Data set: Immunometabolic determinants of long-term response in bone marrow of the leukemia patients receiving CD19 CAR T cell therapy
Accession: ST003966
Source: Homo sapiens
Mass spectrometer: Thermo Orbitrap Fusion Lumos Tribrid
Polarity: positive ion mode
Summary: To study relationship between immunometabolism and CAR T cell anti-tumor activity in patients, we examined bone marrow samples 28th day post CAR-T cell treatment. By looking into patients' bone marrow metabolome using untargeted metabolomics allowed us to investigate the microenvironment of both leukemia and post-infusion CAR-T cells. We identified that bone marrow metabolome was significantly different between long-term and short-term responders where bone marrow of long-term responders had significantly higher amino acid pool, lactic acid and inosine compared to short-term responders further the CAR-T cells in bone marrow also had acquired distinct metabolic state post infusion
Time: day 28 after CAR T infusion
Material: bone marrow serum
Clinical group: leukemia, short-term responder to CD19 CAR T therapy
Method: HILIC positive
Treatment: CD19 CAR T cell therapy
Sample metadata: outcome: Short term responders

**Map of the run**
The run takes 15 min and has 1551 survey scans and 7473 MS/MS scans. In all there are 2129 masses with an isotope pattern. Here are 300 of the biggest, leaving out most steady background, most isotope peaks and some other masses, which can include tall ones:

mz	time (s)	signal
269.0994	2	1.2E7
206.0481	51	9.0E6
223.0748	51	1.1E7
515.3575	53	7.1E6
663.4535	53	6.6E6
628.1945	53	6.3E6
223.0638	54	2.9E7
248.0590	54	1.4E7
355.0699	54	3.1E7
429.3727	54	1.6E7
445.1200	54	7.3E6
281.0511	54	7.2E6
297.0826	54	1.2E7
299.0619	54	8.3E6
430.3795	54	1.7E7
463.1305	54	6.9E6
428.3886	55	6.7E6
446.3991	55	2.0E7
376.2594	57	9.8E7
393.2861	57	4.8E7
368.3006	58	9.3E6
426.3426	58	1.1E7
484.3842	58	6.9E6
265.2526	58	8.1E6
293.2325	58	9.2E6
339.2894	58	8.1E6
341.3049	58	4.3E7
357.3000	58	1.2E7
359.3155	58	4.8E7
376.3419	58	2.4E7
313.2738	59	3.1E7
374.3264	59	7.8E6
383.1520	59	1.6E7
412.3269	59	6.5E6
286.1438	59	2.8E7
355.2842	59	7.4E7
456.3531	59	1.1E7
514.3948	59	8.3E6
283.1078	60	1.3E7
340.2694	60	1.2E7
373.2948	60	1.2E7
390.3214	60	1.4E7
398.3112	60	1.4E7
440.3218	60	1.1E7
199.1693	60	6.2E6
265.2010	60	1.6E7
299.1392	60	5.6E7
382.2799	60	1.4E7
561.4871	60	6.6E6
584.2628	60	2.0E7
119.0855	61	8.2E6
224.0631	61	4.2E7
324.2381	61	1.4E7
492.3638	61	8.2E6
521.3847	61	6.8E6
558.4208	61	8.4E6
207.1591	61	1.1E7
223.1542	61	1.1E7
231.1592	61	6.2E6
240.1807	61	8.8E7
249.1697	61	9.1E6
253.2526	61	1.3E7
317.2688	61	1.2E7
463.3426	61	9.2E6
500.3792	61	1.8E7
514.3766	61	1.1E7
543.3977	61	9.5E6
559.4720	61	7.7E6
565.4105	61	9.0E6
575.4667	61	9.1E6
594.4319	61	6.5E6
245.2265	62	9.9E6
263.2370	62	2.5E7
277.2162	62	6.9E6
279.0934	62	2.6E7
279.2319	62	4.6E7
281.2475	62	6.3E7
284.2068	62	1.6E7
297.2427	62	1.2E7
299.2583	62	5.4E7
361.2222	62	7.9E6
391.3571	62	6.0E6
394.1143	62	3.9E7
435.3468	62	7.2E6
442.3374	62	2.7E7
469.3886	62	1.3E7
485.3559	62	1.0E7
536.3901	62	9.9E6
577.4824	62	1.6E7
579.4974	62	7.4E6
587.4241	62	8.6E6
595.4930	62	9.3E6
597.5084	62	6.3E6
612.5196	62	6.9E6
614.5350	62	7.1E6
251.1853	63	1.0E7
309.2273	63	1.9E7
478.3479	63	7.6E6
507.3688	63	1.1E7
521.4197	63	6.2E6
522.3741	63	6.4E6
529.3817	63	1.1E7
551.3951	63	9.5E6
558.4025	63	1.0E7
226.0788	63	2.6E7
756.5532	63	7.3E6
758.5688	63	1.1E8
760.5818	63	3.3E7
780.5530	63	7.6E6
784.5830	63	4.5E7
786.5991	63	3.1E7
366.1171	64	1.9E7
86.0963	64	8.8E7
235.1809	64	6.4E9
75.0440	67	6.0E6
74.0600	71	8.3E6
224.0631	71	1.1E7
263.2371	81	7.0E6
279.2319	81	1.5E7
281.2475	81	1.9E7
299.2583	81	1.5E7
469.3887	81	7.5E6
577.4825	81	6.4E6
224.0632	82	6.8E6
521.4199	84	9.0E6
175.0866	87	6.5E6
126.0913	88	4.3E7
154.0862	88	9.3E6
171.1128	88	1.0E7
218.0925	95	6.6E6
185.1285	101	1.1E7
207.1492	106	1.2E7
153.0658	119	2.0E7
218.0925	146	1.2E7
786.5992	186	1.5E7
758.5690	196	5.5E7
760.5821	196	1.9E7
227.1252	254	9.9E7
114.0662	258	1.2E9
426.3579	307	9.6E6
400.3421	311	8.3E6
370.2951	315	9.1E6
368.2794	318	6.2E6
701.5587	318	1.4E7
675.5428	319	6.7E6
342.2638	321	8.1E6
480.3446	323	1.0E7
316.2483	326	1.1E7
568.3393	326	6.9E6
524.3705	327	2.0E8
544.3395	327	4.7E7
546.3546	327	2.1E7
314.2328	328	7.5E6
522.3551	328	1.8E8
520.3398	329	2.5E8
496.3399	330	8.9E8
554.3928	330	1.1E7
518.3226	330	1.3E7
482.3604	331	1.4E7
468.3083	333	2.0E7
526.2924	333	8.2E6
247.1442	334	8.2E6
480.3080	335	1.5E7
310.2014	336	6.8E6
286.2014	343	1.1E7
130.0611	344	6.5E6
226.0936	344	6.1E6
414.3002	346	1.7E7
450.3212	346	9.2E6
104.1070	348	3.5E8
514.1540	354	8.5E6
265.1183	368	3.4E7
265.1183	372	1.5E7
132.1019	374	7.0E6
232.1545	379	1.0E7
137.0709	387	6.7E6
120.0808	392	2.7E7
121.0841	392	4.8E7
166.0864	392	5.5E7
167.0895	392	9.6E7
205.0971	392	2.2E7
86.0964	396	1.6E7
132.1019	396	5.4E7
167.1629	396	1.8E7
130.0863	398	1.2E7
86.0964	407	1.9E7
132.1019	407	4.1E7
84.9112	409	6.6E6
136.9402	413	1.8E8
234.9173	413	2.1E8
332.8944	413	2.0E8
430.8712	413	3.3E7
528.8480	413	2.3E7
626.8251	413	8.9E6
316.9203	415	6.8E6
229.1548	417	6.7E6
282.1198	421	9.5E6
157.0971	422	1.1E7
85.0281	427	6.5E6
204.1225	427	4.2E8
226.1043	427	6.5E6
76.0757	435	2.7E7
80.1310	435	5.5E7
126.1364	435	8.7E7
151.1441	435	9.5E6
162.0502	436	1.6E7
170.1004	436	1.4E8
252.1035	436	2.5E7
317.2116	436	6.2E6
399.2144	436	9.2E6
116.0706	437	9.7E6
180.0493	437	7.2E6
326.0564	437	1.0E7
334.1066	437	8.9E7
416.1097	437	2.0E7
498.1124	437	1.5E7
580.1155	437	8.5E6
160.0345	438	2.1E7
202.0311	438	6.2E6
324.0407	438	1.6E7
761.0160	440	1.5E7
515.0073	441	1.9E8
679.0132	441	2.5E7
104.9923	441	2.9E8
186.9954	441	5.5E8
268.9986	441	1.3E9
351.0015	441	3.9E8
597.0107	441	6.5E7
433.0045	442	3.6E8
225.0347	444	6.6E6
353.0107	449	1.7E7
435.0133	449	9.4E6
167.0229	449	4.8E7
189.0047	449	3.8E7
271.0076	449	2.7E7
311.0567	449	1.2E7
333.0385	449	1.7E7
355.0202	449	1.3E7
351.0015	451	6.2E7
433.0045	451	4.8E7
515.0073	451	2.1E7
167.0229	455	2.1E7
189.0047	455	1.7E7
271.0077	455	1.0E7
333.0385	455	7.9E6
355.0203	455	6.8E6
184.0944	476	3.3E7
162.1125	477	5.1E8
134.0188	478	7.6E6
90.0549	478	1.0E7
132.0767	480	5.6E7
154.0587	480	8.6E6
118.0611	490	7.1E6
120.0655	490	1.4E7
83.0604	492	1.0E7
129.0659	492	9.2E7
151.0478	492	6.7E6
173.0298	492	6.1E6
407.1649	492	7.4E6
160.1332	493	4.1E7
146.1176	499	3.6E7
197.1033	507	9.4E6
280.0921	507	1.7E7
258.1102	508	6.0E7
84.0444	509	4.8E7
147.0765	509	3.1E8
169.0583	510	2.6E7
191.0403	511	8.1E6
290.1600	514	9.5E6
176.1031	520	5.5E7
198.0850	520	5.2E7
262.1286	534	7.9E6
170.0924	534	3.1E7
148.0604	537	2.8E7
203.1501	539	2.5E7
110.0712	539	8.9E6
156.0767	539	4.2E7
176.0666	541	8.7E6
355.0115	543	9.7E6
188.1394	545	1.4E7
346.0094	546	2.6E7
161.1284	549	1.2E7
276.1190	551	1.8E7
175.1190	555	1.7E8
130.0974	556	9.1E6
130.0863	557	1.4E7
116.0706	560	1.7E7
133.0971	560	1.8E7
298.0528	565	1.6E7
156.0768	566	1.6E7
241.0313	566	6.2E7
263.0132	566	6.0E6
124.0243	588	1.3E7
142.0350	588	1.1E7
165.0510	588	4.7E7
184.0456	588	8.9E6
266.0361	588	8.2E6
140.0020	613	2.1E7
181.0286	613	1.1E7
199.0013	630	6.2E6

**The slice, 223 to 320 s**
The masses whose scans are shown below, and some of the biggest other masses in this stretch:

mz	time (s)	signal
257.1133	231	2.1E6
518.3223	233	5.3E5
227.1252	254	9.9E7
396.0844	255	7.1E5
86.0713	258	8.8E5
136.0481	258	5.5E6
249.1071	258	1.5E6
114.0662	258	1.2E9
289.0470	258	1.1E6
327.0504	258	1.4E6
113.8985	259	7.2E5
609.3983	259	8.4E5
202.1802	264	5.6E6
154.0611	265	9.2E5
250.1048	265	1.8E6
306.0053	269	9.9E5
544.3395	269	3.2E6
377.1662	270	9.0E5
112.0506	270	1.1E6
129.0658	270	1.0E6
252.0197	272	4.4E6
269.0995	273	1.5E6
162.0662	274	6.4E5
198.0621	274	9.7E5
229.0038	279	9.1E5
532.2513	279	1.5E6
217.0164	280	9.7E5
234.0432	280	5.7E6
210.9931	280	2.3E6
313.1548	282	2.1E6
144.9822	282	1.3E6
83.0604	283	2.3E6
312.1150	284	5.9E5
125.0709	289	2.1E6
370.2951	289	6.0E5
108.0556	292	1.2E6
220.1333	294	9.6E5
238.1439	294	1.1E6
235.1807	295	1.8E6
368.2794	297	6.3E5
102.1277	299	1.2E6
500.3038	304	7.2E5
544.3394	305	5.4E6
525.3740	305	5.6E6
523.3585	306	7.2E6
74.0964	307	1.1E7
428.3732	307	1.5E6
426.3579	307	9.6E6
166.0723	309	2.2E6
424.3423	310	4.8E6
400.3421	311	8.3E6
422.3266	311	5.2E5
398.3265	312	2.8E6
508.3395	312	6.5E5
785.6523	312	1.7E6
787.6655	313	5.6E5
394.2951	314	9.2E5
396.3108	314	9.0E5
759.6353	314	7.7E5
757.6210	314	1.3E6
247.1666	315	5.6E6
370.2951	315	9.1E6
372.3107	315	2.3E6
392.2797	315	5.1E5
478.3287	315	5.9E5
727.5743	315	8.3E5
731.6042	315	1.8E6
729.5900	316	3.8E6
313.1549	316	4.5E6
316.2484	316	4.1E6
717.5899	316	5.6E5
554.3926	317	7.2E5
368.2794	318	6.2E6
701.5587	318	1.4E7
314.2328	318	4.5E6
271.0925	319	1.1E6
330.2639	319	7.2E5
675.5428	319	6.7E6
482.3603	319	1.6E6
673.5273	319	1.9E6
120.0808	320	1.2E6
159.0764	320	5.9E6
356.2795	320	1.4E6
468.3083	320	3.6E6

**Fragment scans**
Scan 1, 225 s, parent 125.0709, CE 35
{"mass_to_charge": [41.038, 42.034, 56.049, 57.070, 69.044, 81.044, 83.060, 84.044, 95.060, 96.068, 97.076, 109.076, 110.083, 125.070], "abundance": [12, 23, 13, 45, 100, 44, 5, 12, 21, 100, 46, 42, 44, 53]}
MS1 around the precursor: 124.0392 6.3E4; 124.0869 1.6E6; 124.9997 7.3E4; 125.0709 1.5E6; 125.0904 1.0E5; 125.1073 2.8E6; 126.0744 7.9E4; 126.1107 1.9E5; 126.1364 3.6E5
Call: Ion C6H9N2O+, likely [M+H]+ of C6H8N2O; structure open. (p = 0.82) The spectrum may be mixed.
Possible structures (probability):
  Cn1cnc(CC=O)c1 as [M+H]+: 9%
  1-(1H-imidazol-3-ium-3-yl)propan-2-one, CC(=O)C[n+]1cc[nH]c1 as [M+H]+: 7%
  not listed: 84%
Peak assignments:
  41.038 = C3H5+
  42.034 = C2H4N+
  56.049 = C3H6N+
  57.070 = C4H9+
  69.044 = C3H5N2+
  81.044 = C4H5N2+
  83.060 = C4H7N2+
  84.044 = C4H6NO+
  95.060 = C5H7N2+
  97.076 = C5H9N2+
  125.070 = C6H9N2O+ precursor

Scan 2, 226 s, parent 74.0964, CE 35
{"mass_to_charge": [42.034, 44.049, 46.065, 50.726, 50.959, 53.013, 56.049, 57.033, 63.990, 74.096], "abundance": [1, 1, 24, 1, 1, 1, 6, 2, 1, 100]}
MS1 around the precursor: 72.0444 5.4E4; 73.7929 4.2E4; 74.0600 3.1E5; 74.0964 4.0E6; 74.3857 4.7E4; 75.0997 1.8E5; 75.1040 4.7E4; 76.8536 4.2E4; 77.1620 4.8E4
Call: The ion is C4H12N+. (p = 1.00). Class: Organonitrogen compounds. May be an in-source fragment.
Peak assignments:
  44.049 = C2H6N+
  46.065 = C2H8N+
  74.096 = C4H12N+ precursor

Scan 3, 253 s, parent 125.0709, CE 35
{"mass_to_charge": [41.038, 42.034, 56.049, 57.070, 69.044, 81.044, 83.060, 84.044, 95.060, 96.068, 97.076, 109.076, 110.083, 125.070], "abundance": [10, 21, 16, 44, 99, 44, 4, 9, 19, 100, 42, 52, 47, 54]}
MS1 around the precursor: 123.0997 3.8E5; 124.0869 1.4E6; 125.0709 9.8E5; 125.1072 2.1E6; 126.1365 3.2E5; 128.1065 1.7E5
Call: Ion C6H9N2O+, likely [M+H]+ of C6H8N2O; structure open. (p = 0.82) The spectrum may be mixed.
Possible structures (probability):
  Cn1cnc(CC=O)c1 as [M+H]+: 9%
  1-(1H-imidazol-3-ium-3-yl)propan-2-one, CC(=O)C[n+]1cc[nH]c1 as [M+H]+: 7%
  not listed: 84%
Peak assignments:
  41.038 = C3H5+
  42.034 = C2H4N+
  56.049 = C3H6N+
  57.070 = C4H9+
  69.044 = C3H5N2+
  81.044 = C4H5N2+
  84.044 = C4H6NO+
  95.060 = C5H7N2+
  97.076 = C5H9N2+
  125.070 = C6H9N2O+ precursor

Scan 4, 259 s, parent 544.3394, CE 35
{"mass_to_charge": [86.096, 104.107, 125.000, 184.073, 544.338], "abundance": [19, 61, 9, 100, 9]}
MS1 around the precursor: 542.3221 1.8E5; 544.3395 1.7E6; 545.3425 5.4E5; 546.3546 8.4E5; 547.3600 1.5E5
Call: A weak lead: LPC 20:4, C28H50NO7P, [M+H]+. (p = 0.54).
Peak assignments:
  86.096 = C5H12N+
  104.107 = C5H14NO+
  125.000 = C2H6O4P+
  184.073 = C5H15NO4P+
  544.338 = C28H51NO7P+ precursor

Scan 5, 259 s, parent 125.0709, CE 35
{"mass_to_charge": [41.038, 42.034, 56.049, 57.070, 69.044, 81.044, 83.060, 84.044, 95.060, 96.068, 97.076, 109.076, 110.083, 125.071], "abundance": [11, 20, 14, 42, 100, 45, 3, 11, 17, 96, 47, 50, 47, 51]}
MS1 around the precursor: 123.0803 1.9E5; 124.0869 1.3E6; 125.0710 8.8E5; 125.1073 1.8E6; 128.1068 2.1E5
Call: Ion C6H9N2O+, likely [M+H]+ of C6H8N2O; structure open. (p = 0.82) The spectrum may be mixed.
Possible structures (probability):
  Cn1cnc(CC=O)c1 as [M+H]+: 9%
  1-(1H-imidazol-3-ium-3-yl)propan-2-one, CC(=O)C[n+]1cc[nH]c1 as [M+H]+: 7%
  not listed: 84%
Peak assignments:
  41.038 = C3H5+
  42.034 = C2H4N+
  56.049 = C3H6N+
  57.070 = C4H9+
  69.044 = C3H5N2+
  81.044 = C4H5N2+
  84.044 = C4H6NO+
  95.060 = C5H7N2+
  97.076 = C5H9N2+
  125.071 = C6H9N2O+ precursor

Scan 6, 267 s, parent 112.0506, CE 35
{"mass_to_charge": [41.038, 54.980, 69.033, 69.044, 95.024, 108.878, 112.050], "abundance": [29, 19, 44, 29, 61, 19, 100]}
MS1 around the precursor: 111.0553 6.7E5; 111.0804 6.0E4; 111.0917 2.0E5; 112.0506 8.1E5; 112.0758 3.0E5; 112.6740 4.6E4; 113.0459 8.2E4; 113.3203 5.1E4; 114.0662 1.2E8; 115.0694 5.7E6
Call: The ion is C4H6N3O+. (p = 1.00).
Peak assignments:
  41.038 = C3H5+
  69.044 = C3H5N2+
  95.024 = C4H3N2O+
  112.050 = C4H6N3O+ precursor

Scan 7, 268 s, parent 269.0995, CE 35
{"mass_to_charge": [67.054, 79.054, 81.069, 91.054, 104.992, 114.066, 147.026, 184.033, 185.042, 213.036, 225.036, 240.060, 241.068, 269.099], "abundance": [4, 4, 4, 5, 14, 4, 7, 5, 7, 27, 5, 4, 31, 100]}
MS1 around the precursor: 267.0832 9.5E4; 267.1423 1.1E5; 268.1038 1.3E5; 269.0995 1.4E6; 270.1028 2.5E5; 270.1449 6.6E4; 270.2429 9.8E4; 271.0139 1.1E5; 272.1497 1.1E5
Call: Likely 2,4-Diethyl-thioxanthen-9-one, CCc1cc(CC)c2sc3ccccc3c(=O)c2c1 or a close isomer (C17H16OS, [M+H]+). (p = 0.89). Class: Benzothiophenes.
Possible structures for C17H16OS [M+H]+ (probability):
  2,4-Diethyl-thioxanthen-9-one, CCc1cc(CC)c2sc3ccccc3c(=O)c2c1: 44%
  not listed: 56%
Peak assignments:
  67.054 = C5H7+
  79.054 = C6H7+
  81.069 = C6H9+
  91.054 = C7H7+
  147.026 = C9H7S+
  184.033 = C12H8S+•
  185.042 = C12H9S+
  213.036 = C13H9OS+
  225.036 = C14H9OS+
  240.060 = C15H12OS+•
  241.068 = C15H13OS+
  269.099 = C17H17OS+ precursor

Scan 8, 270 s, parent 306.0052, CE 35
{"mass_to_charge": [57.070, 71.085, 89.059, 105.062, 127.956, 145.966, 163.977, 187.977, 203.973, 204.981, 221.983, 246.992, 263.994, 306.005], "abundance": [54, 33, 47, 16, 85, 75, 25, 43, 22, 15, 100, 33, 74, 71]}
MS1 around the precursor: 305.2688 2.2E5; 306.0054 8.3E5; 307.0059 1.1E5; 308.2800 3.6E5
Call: Reads as inorganic or metal-containing ion. (p = 0.80)

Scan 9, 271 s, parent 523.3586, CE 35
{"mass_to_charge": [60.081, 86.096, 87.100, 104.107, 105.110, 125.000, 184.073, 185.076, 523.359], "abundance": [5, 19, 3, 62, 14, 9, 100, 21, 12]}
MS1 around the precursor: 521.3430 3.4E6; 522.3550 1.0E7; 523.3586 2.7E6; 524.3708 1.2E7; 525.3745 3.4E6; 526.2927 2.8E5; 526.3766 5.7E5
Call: The ion is C26H53NO7P+. (p = 0.98) Class: Glycerophospholipids. The selected precursor is its M+1 isotope peak.

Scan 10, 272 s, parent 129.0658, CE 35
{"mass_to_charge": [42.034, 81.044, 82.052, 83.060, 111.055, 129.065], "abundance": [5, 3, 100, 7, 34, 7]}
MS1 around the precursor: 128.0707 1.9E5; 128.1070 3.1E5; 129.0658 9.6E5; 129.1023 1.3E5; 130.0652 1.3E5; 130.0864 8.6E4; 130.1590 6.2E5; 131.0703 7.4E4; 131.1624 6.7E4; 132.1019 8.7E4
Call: Ion C5H9N2O2+, likely [M+H]+ of C5H8N2O2; structure open. (p = 0.96).
Possible structures for C5H8N2O2 [M+H]+ (probability):
  2-(1H-imidazol-5-yl)ethane-1,1-diol, OC(O)Cc1cnc[nH]1: 36%
  2-(1H-imidazol-2-yl)ethane-1,1-diol, OC(O)Cc1ncc[nH]1: 12%
  1-(1H-imidazol-2-yl)ethane-1,2-diol, OCC(O)c1ncc[nH]1: 6%
  not listed: 46%
Peak assignments:
  42.034 = C2H4N+
  83.060 = C4H7N2+
  111.055 = C5H7N2O+
  129.065 = C5H9N2O2+ precursor

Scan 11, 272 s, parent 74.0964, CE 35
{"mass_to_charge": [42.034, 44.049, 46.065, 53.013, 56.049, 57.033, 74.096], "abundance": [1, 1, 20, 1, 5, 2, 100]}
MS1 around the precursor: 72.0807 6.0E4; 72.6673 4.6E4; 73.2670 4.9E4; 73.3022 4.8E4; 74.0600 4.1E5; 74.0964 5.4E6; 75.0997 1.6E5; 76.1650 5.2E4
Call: The ion is C4H12N+. (p = 1.00).
Peak assignments:
  44.049 = C2H6N+
  46.065 = C2H8N+
  74.096 = C4H12N+ precursor

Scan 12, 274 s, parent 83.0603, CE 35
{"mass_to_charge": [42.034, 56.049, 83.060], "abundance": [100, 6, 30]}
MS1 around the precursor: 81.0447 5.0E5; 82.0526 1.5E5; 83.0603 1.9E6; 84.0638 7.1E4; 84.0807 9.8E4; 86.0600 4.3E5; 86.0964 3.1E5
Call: The ion is C4H7N2+. May be an in-source fragment. (p = 0.99).
Peak assignments:
  42.034 = C2H4N+
  56.049 = C3H6N+
  83.060 = C4H7N2+ precursor

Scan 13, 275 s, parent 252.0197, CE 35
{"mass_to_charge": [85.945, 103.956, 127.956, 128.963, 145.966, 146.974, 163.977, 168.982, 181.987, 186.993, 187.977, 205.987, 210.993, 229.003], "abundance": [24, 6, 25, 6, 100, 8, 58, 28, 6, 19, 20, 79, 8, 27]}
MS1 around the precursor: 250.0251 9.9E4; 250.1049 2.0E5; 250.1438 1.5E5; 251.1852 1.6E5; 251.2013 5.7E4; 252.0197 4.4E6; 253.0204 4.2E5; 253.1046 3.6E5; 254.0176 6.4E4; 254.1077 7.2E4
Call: Reads as inorganic or metal-containing ion. (p = 0.80)

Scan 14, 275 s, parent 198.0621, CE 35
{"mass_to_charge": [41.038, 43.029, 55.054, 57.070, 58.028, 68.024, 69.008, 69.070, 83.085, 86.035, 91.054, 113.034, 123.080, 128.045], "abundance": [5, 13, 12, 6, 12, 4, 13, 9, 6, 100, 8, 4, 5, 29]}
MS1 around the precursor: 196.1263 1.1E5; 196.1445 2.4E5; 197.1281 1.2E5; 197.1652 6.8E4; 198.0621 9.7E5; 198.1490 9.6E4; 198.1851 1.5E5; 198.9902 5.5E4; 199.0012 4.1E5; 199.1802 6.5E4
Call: Ion formula probably C6H8N5O3+. This spectrum alone may not be enough to confirm it. (p = 0.84).
Possible structures for C6H7N5O3 [M+H]+ (probability):
  CN1C(=O)NC(=O)C12N=C(N)NC2=O: 6%
  CN1C(=O)NC2=NNC=NC2(O)C1=O: 5%
  not listed: 89%
Peak assignments:
  41.038 = C3H5+
  58.028 = C2H4NO+
  69.008 = C2HN2O+
  113.034 = C4H5N2O2+
  128.045 = C4H6N3O2+

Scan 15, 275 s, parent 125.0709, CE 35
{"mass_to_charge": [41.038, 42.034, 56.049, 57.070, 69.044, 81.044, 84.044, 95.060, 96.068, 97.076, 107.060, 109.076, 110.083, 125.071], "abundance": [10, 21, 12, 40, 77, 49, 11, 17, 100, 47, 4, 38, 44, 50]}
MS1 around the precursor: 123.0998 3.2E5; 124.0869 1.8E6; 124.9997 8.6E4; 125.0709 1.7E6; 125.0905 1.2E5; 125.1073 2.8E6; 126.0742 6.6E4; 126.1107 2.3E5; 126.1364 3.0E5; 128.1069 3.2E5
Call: Ion C6H9N2O+, likely [M+H]+ of C6H8N2O; structure open. This scan alone may not settle the call. (p = 0.76) The spectrum may be mixed.
Possible structures (probability):
  Cn1cnc(CC=O)c1 as [M+H]+: 8%
  1-(1H-imidazol-3-ium-3-yl)propan-2-one, CC(=O)C[n+]1cc[nH]c1 as [M+H]+: 6%
  not listed: 86%
Peak assignments:
  41.038 = C3H5+
  42.034 = C2H4N+
  56.049 = C3H6N+
  57.070 = C4H9+
  69.044 = C3H5N2+
  81.044 = C4H5N2+
  84.044 = C4H6NO+
  95.060 = C5H7N2+
  97.076 = C5H9N2+
  125.071 = C6H9N2O+ precursor

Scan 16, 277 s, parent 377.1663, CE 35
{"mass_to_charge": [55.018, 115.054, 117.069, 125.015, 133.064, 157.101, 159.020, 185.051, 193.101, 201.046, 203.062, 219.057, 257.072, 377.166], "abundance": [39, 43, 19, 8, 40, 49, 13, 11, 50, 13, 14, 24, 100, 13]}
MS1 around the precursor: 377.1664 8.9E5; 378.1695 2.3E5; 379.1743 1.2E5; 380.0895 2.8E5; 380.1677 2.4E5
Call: Ion formula probably C24H26O2P+.

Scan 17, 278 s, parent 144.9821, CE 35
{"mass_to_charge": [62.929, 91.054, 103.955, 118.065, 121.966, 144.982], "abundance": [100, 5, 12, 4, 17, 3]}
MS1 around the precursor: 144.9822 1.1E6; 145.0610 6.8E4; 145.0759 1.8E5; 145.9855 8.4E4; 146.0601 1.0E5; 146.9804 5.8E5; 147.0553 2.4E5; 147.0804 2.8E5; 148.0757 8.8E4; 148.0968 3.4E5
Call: Reads as inorganic or metal-containing ion. (p = 0.80)

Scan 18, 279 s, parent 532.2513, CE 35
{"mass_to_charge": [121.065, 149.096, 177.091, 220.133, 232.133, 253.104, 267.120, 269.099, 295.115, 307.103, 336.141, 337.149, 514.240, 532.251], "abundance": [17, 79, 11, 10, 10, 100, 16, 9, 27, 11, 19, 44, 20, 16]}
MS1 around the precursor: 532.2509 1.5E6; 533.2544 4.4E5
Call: Precursor loses H2O to 514.240. Formula candidates: C26H39NNaO9+ 0.81. If right, neutral C26H39NO9, [M+Na]+. Under C26H39NNaO9+: assigned ions: 514.240 C26H37NNaO8+, 336.141 C15H23NNaO6+, 295.115 C13H20NaO6+, 269.099 C11H18NaO6+, 267.120 C12H20NaO5+, 253.104 C11H18NaO5+, 232.133 C14H18NO2+, 220.133 C13H18NO2+, 177.091 C11H13O2+, 149.096 C10H13O+, 121.065 C8H9O+. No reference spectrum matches.

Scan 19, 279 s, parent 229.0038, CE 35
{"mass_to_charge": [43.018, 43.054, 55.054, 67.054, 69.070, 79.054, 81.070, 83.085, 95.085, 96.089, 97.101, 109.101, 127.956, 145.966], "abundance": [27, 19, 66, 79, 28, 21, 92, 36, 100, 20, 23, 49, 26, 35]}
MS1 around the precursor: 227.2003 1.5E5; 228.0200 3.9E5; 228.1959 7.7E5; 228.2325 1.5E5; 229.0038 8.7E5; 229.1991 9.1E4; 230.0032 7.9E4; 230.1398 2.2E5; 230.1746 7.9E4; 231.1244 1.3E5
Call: No formula scored well. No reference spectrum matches.

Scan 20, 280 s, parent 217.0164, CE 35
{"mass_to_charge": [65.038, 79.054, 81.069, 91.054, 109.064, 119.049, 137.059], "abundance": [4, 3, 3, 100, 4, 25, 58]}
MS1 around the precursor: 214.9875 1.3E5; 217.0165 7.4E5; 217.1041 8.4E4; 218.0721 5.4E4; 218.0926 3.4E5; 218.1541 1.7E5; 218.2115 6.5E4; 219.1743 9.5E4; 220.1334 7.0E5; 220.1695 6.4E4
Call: Ion formula probably C8H9O5S+. (p = 0.79).
Peak assignments:
  65.038 = C5H5+
  91.054 = C7H7+
  109.064 = C7H9O+
  119.049 = C8H7O+
  137.059 = C8H9O2+

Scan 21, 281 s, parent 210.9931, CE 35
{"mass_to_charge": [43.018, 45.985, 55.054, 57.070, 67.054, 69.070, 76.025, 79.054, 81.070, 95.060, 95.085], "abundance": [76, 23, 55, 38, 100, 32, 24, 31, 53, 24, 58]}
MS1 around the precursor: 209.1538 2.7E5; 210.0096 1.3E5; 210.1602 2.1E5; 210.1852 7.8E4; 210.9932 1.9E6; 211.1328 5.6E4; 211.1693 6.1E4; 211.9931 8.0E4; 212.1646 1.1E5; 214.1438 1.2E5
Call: No formula scored well. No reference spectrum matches.

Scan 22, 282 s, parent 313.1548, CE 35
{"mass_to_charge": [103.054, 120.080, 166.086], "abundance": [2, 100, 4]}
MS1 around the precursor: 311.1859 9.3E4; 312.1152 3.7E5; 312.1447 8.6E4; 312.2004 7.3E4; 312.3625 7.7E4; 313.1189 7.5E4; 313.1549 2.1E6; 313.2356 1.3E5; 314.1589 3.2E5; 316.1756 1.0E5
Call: [M+H]+ of C18H20N2O3: Phe-Phe, NC(Cc1ccccc1)C(=O)NC(Cc1ccccc1)C(=O)O, or an isomer much like it. (p = 0.96). Class: Carboxylic acids and derivatives.
Peak assignments:
  120.080 = C8H10N+

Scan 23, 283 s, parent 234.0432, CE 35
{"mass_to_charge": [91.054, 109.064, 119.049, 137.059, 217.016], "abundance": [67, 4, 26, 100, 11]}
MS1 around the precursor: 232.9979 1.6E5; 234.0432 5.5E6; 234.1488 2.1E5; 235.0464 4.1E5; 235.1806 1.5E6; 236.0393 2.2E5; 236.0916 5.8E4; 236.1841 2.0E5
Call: The ion is C8H12NO5S+. (p = 1.00). Class: Organic sulfuric acids and derivatives.
Peak assignments:
  91.054 = C7H7+
  119.049 = C8H7O+
  137.059 = C8H9O2+
  217.016 = C8H9O5S+

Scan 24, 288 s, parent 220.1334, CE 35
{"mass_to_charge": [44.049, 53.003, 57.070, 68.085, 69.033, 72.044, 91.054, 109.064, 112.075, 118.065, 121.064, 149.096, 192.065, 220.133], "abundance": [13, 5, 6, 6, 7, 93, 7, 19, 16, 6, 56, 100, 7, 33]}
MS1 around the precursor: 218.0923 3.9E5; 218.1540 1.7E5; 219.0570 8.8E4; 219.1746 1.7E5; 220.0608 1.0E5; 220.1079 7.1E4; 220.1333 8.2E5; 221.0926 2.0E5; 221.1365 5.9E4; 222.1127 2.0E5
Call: The ion is C13H18NO2+. (p = 0.98).
Peak assignments:
  44.049 = C2H6N+
  57.070 = C4H9+
  69.033 = C4H5O+
  72.044 = C3H6NO+
  91.054 = C7H7+
  109.064 = C7H9O+
  112.075 = C6H10NO+
  118.065 = C8H8N+
  121.064 = C8H9O+
  149.096 = C10H13O+
  220.133 = C13H18NO2+ precursor

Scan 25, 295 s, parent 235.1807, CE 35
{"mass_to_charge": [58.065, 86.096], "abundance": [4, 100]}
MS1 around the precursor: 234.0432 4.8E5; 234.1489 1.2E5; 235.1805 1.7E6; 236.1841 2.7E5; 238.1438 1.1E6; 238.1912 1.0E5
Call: Ion C14H23N2O+, likely [M+H]+ of C14H22N2O; structure open. (p = 0.99).
Peak assignments:
  86.096 = C5H12N+

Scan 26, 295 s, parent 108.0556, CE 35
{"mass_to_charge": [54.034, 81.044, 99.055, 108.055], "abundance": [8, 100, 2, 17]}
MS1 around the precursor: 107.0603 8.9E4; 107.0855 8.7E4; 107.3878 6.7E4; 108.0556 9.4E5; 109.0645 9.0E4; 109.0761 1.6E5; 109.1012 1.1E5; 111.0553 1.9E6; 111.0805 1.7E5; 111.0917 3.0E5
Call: Ion C5H6N3+, likely [M+H]+ of C5H5N3; structure open. (p = 1.00).
Possible structures for C5H5N3 [M+H]+ (probability):
  2-(1H-imidazol-5-yl)acetonitrile, N#CCc1cnc[nH]1: 41%
  not listed: 59%
Peak assignments:
  54.034 = C3H4N+
  81.044 = C4H5N2+
  108.055 = C5H6N3+ precursor

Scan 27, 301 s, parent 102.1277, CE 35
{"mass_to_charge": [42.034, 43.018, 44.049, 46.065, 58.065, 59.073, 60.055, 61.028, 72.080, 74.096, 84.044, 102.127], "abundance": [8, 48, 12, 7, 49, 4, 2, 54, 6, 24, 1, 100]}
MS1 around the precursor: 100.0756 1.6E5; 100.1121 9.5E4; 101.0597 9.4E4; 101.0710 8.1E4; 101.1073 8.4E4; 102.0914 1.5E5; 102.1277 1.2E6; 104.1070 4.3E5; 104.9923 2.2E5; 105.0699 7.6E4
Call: Ion C6H16N+, likely [M+H]+ of C6H15N; structure open.

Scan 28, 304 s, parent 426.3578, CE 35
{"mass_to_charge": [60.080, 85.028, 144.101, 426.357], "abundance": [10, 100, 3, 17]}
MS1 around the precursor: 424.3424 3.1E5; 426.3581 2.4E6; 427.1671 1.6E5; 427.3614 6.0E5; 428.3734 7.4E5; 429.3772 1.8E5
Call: The ion is C25H48NO4+. (p = 1.00). Class: Fatty Acyls.
Peak assignments:
  60.080 = C3H10N+
  85.028 = C4H5O2+
  426.357 = C25H48NO4+ precursor

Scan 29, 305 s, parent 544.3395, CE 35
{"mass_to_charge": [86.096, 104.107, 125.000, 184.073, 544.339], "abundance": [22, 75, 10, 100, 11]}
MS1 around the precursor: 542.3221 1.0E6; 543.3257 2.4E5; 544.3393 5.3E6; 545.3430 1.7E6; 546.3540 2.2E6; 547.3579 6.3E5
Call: A weak lead: LPC 20:4, C28H50NO7P, [M+H]+. (p = 0.54).
Peak assignments:
  86.096 = C5H12N+
  104.107 = C5H14NO+
  125.000 = C2H6O4P+
  184.073 = C5H15NO4P+
  544.339 = C28H51NO7P+ precursor

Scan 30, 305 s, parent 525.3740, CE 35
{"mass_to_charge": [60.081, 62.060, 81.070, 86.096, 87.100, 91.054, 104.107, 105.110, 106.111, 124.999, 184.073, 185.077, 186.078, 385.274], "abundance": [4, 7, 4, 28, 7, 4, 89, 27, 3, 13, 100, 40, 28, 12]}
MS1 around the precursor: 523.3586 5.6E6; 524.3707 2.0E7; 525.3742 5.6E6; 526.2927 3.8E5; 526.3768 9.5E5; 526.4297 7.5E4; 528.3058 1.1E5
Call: The ion is C26H55NO7P+. (p = 0.98) Class: Glycerophospholipids. The selected precursor is its M+1 isotope peak.

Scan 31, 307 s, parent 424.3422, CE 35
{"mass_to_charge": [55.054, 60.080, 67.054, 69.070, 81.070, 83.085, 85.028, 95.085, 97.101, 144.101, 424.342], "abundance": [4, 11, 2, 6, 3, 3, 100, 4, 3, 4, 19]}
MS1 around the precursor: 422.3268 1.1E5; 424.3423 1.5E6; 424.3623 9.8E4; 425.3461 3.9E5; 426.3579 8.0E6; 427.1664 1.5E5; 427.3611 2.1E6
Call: The ion is C25H46NO4+. (p = 1.00). Class: Fatty Acyls.
Peak assignments:
  55.054 = C4H7+
  60.080 = C3H10N+
  69.070 = C5H9+
  85.028 = C4H5O2+
  144.101 = C7H14NO2+
  424.342 = C25H46NO4+ precursor

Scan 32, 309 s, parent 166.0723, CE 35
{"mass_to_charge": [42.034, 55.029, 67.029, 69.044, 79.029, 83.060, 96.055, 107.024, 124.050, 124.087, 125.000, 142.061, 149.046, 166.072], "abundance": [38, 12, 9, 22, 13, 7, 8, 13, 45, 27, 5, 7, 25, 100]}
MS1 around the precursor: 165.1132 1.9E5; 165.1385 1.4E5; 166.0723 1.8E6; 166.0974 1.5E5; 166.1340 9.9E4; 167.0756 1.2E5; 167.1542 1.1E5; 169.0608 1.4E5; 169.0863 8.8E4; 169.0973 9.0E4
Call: [M+H]+ of C6H7N5O; best candidate, uncertain: 7-MeG, Cn1cnc2nc(N)nc(O)c21. (p = 0.52). Class: Imidazopyrimidines.
Possible structures for C6H7N5O [M+H]+ (probability):
  7-MeG, Cn1cnc2nc(N)nc(O)c21: 52%
  9-Methylguanine, Cn1cnc2c(O)nc(N)nc21: 17%
  8-amino-6-methyl-1,7-dihydropurin-2-one, Cc1[nH]c(=O)nc2nc(N)[nH]c12: 3%
  not listed: 28%
Peak assignments:
  42.034 = C2H4N+
  55.029 = C2H3N2+
  67.029 = C3H3N2+
  69.044 = C3H5N2+
  79.029 = C4H3N2+
  83.060 = C4H7N2+
  96.055 = C4H6N3+
  107.024 = C5H3N2O+
  124.050 = C5H6N3O+
  149.046 = C6H5N4O+
  166.072 = C6H8N5O+ precursor

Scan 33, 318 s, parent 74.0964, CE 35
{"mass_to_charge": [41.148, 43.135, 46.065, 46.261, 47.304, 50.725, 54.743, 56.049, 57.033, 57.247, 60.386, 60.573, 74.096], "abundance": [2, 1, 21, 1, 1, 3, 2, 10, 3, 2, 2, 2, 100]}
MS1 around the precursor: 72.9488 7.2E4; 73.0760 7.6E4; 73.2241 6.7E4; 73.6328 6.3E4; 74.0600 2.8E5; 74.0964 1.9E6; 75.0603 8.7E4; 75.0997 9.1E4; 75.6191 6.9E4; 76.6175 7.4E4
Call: The ion is C4H12N+. (p = 1.00).
Peak assignments:
  46.065 = C2H8N+
  74.096 = C4H12N+ precursor

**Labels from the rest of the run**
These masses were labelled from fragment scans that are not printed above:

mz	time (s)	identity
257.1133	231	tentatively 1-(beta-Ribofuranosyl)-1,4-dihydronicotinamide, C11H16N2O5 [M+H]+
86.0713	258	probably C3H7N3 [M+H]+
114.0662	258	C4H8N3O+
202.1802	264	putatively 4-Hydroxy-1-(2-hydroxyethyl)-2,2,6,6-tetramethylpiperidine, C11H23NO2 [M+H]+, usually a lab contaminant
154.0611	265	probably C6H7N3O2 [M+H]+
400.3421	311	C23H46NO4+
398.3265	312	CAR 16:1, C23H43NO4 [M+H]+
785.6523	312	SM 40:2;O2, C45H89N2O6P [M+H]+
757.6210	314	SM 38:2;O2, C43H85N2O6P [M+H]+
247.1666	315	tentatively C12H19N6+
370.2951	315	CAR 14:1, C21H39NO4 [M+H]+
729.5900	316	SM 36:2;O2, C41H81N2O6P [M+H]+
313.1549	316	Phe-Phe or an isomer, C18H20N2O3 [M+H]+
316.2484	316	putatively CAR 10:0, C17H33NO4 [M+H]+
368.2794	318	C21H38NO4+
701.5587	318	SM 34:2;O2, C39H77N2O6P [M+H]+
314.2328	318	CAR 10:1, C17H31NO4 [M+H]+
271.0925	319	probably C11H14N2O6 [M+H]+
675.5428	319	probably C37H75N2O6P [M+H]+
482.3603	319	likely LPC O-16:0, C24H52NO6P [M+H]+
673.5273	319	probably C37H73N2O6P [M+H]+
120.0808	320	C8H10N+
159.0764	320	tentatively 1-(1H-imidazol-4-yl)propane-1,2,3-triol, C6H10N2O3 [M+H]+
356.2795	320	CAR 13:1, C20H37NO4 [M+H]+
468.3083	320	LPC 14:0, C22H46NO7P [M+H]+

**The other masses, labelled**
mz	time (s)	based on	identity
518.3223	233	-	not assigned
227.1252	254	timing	probably [2M+H]+ of the molecule that gives 114.0662 (C4H7N3O)
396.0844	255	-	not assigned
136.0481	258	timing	probably [M+Na]+ of the molecule that gives 114.0662 (C4H7N3O)
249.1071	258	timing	probably [2M+Na]+ of the molecule that gives 114.0662 (C4H7N3O)
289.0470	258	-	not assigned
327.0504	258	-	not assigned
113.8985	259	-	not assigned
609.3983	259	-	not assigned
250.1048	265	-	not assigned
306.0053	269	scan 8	probably an inorganic or metal-containing ion
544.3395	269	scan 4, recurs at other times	tentatively LPC 20:4, C28H50NO7P [M+H]+ (perhaps background, or a peak's tail)
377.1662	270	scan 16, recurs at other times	tentatively C24H26O2P+ (perhaps background, or a peak's tail)
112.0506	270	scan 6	C4H6N3O+
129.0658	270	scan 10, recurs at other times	probably C5H8N2O2 [M+H]+ (perhaps background, or a peak's tail)
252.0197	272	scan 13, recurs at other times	probably an inorganic or metal-containing ion (perhaps background, or a peak's tail)
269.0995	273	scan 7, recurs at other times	likely 2,4-Diethyl-thioxanthen-9-one or an isomer, C17H16OS [M+H]+, usually a lab contaminant (perhaps background, or a peak's tail)
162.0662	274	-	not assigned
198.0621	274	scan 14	tentatively C6H8N5O3+
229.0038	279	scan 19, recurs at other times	not assigned (perhaps background, or a peak's tail)
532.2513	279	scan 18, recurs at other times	not assigned (perhaps background, or a peak's tail)
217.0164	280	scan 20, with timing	C8H9O5S+, probably an in-source fragment of the molecule that gives 234.0432 (C8H12NO5S+)
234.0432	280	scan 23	C8H12NO5S+
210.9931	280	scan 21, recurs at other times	not assigned (perhaps background, or a peak's tail)
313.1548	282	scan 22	Phe-Phe or an isomer, C18H20N2O3 [M+H]+
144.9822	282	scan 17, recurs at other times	probably an inorganic or metal-containing ion (perhaps background, or a peak's tail)
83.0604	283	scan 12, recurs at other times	C4H7N2+ (perhaps background, or a peak's tail)
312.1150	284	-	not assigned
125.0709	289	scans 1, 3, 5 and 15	probably C6H8N2O [M+H]+ (the spectrum may be mixed)
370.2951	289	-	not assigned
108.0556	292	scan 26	probably C5H5N3 [M+H]+
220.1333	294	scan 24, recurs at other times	C13H18NO2+ (perhaps background, or a peak's tail)
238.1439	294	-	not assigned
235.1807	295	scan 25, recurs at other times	probably C14H22N2O [M+H]+ (perhaps background, or a peak's tail)
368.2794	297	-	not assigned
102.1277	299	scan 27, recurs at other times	probably C6H15N [M+H]+ (perhaps background, or a peak's tail)
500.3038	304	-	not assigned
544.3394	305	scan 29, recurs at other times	tentatively LPC 20:4, C28H50NO7P [M+H]+ (perhaps background, or a peak's tail)
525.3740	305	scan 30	perhaps an isotope peak of C26H55NO7P+
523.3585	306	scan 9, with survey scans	probably an isotope peak of 522.3549
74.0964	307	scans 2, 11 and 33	C4H12N+
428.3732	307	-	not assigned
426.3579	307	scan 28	C25H48NO4+
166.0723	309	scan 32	tentatively 7-MeG, C6H7N5O [M+H]+
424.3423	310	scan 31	C25H46NO4+
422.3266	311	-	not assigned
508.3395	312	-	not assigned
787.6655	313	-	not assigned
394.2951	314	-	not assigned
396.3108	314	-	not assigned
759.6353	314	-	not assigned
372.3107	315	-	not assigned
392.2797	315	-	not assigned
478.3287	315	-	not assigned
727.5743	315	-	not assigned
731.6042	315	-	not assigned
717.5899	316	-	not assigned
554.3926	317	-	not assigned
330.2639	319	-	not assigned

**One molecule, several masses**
- At 258 s, 4 masses probably come from one molecule, C4H7N3O: 114.0662 [M+H]+, 136.0481 [M+Na]+, 227.1252 [2M+H]+ and 249.1071 [2M+Na]+.